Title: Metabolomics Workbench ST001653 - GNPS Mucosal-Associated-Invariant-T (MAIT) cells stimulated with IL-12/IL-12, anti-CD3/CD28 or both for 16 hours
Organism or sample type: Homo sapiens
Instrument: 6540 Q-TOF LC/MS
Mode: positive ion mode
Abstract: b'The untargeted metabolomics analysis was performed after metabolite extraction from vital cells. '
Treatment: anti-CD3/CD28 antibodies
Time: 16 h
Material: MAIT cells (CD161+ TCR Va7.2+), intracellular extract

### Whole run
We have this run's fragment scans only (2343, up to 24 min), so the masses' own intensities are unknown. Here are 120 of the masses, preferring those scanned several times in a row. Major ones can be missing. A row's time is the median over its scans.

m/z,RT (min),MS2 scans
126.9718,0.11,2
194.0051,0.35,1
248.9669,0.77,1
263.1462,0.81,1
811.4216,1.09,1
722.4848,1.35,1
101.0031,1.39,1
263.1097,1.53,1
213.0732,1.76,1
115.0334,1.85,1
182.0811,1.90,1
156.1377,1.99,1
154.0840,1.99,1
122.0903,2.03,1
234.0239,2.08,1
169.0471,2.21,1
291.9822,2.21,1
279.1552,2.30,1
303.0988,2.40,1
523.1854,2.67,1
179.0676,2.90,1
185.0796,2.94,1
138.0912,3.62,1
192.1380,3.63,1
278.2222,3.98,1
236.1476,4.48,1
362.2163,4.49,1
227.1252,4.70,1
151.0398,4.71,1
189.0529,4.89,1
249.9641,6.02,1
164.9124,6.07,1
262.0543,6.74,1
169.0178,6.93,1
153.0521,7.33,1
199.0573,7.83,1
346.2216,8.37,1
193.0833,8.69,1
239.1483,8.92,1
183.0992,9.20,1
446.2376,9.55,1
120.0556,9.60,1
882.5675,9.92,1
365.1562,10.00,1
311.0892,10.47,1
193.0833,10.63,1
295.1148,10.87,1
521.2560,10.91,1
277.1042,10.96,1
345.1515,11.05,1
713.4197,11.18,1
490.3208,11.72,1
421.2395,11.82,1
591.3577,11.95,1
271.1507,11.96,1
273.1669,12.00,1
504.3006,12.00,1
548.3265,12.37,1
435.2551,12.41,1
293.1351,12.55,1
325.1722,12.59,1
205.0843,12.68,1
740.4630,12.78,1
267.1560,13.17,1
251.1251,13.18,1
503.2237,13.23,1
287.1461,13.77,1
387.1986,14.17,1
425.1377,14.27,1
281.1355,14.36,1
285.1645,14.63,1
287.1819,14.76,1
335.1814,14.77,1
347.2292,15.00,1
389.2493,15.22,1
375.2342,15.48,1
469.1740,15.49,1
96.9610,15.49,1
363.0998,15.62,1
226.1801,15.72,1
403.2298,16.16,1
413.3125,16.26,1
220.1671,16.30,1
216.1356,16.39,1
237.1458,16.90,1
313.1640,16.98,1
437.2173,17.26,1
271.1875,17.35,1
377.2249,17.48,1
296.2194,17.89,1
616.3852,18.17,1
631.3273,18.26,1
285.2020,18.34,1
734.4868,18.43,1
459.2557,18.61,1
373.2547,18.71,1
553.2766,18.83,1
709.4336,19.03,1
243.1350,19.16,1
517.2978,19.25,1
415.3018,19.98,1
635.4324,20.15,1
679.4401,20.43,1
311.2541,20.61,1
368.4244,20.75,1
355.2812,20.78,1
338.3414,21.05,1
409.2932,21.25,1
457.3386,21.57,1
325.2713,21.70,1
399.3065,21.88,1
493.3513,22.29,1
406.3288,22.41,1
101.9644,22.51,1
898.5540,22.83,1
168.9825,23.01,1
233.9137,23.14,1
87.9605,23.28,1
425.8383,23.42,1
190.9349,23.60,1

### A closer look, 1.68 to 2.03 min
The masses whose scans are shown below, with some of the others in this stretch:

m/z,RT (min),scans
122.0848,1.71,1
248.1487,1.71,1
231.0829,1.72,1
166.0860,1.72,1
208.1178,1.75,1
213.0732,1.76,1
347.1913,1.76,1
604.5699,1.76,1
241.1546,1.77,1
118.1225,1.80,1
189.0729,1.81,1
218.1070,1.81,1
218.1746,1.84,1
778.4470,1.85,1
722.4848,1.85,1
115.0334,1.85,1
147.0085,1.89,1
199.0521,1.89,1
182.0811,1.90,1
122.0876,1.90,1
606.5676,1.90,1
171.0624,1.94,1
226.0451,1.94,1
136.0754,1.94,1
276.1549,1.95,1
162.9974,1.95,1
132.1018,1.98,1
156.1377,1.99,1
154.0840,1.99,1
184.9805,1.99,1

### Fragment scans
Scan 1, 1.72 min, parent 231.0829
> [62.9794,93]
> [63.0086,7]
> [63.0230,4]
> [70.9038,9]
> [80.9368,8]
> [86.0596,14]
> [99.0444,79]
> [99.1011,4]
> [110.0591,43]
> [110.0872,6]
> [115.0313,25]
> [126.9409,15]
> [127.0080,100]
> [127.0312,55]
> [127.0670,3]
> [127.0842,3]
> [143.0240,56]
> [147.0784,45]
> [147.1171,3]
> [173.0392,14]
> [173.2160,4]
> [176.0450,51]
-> Small ions: 86.0596 C4H8NO+.

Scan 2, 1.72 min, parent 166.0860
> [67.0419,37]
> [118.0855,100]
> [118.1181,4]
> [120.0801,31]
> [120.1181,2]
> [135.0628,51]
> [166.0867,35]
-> Likely formula C9H11NO2 ([M+H]+, ion C9H12NO2+).

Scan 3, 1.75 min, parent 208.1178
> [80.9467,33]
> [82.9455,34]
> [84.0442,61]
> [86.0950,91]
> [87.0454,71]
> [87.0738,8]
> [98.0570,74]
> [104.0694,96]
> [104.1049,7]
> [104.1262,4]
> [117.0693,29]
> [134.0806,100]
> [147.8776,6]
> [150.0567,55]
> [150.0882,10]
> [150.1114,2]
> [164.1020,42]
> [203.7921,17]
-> Likely formula C8H17NO5 ([M+H]+, ion C8H18NO5+).

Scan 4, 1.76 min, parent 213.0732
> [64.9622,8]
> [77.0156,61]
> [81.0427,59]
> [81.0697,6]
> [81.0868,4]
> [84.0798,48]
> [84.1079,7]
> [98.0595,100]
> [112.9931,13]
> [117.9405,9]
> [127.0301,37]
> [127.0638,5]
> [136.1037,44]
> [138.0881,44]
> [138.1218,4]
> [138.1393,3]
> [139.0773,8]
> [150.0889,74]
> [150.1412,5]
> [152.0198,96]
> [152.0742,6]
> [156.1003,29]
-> Small ions: 81.0697 C6H9+.

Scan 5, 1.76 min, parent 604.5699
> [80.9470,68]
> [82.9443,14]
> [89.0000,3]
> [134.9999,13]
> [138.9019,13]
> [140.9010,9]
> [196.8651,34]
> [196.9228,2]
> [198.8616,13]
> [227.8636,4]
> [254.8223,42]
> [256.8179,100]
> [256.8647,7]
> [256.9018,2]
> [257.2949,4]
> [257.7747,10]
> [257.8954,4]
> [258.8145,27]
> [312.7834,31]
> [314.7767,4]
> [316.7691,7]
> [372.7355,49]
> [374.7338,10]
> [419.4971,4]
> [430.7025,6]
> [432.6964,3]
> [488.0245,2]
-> Reads as inorganic or metal-containing ion.

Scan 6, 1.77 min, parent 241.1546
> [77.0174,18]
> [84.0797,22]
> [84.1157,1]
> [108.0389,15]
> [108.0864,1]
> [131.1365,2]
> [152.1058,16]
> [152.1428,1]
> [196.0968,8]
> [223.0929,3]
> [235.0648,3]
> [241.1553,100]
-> Tentative composition C12H21N2O3+. This scan alone may not settle the call.
Peaks: 84.0797 C5H10N+ (C7H11NO3 lost); 152.1058 C9H14NO+ (C3H7NO2 lost); 152.1428 C10H18N+ (C2H3NO3 lost); 196.0968 C10H14NO3+ (C2H7N lost); 241.1553 C12H21N2O3+ precursor

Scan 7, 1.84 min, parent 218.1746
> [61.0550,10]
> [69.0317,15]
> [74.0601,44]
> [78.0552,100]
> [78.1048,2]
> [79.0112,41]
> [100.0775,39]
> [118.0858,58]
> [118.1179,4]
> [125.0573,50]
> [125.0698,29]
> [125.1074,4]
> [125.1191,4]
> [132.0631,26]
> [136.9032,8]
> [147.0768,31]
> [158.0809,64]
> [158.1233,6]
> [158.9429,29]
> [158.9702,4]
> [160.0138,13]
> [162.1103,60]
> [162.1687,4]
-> Likely formula C11H23NO3 ([M+H]+, ion C11H24NO3+). Much of the strong signal is not assigned to this ion.

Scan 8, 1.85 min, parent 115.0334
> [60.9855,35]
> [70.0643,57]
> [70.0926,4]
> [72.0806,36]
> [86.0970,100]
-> No confident match or formula.

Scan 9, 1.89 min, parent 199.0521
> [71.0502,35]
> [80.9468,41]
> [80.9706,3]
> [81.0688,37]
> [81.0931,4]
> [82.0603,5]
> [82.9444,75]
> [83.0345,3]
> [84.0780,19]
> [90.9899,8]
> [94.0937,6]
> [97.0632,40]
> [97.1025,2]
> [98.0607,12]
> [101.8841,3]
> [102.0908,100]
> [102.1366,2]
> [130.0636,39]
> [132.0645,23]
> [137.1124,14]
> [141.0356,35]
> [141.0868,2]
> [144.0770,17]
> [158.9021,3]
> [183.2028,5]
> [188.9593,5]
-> Small ions: 81.0688 C6H9+.

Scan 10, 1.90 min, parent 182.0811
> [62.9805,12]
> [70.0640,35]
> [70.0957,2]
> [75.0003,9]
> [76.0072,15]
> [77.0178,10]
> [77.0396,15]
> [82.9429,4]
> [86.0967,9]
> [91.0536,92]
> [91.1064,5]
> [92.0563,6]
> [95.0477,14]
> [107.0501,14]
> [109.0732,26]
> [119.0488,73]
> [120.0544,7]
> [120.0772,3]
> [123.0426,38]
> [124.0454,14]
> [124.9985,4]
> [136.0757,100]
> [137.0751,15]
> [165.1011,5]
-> [M+H]+ of C9H11NO3, probably Tyrosine, NC(Cc1ccc(O)cc1)C(=O)O. This scan alone may not settle the call.
Peaks: 70.0640 C4H8N+ (C5H4O3 lost); 91.0536 C7H7+ benzyl/tropylium; 119.0488 C8H7O+ (CH5NO2 lost); 136.0757 C8H10NO+ tyrosine immonium
Ranked candidates for C9H11NO3 [M+H]+: 87% Tyrosine, NC(Cc1ccc(O)cc1)C(=O)O; 13% other

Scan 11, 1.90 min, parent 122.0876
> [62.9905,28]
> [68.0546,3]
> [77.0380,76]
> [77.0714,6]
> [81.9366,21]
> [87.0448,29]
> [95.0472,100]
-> Unassigned.

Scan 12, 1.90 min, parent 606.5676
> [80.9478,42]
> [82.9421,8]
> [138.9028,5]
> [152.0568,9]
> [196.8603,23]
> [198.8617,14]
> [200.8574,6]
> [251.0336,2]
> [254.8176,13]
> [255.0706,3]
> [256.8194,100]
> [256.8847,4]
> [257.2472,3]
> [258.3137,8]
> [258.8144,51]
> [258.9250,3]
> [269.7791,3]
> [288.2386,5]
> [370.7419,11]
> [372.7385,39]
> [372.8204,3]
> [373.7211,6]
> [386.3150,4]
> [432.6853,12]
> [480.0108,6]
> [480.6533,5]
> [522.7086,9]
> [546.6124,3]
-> Reads as inorganic or metal-containing ion.

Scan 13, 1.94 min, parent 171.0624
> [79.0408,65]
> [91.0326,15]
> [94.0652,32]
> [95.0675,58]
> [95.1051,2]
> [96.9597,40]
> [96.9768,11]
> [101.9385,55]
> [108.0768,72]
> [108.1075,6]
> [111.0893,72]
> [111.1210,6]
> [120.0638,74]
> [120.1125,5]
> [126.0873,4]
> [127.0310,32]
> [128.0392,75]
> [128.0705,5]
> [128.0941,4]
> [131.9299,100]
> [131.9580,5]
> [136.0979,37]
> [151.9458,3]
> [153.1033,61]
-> Small ions: 94.0652 C6H8N+.

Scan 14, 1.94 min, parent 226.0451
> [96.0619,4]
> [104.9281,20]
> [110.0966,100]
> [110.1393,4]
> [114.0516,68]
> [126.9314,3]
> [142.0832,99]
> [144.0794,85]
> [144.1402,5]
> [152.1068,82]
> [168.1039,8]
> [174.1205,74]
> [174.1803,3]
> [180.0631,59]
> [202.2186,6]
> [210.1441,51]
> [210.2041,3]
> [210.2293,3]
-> Comes out with scan 10, and together they fit one molecule, C9H11NO3, as [M+H]+ there and [M+2Na-H]+ here. Without that clue: Not annotated.

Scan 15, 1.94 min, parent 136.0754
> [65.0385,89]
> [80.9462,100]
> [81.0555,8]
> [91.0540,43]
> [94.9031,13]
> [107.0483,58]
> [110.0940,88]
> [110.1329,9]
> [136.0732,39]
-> The ion is C8H10NO+.

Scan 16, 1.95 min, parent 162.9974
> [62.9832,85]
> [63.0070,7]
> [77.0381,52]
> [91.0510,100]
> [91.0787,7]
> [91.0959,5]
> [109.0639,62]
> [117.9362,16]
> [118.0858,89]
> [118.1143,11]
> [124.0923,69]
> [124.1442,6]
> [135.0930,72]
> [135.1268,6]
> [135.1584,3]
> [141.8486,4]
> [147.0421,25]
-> Not annotated.

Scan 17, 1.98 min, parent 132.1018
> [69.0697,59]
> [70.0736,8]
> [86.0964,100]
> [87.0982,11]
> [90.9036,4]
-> Likely formula C6H13NO2 ([M+H]+, ion C6H14NO2+).
Peaks: 69.0697 C5H9+ (CH5NO2 lost); 86.0964 C5H12N+ (CH2O2 lost)

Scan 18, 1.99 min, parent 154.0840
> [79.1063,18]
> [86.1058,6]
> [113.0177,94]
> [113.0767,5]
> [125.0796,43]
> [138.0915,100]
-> Elutes with scan 17, and the two masses fit one molecule, C6H13NO2, as [M+H]+ there and [M+Na]+ here. That would make the ion C6H13NNaO2+.

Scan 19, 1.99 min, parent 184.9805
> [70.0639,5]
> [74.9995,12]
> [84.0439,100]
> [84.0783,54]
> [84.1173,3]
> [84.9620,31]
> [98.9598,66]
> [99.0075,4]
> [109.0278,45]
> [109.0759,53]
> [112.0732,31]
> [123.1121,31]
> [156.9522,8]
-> Unassigned.

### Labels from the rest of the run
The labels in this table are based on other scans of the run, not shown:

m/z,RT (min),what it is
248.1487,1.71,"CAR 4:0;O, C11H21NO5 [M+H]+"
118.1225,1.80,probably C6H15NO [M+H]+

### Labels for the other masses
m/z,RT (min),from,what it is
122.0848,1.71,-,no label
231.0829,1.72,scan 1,no label
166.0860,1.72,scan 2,probably C9H11NO2 [M+H]+
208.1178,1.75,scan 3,probably C8H17NO5 [M+H]+
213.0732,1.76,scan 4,no label
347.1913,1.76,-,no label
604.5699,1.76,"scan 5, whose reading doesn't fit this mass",no label
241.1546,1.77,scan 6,tentatively C12H21N2O3+
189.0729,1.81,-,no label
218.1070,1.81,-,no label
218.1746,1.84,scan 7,probably C11H23NO3 [M+H]+ (the spectrum may be mixed)
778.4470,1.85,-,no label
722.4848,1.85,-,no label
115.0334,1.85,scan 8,no label
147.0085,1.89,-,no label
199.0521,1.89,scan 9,no label
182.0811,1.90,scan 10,"likely Tyrosine, C9H11NO3 [M+H]+"
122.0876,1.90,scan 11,no label
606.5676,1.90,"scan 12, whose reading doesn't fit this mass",no label
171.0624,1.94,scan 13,no label
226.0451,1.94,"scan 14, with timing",probably [M+2Na-H]+ of the molecule that gives 182.0811 (likely Tyrosine)
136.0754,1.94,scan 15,probably C8H10NO+
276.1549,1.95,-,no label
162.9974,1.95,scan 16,no label
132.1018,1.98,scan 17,probably C6H13NO2 [M+H]+
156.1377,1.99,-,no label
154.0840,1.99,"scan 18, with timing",probably [M+Na]+ of the molecule that gives 132.1018 (C6H13NO2)
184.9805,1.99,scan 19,no label

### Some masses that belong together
- At 1.90 min, 2 masses probably come from one molecule, likely Tyrosine (C9H11NO3): 182.0811 [M+H]+ and 226.0451 [M+2Na-H]+.
- At 1.98 min, 2 masses probably come from one molecule, C6H13NO2: 132.1018 [M+H]+ and 154.0840 [M+Na]+.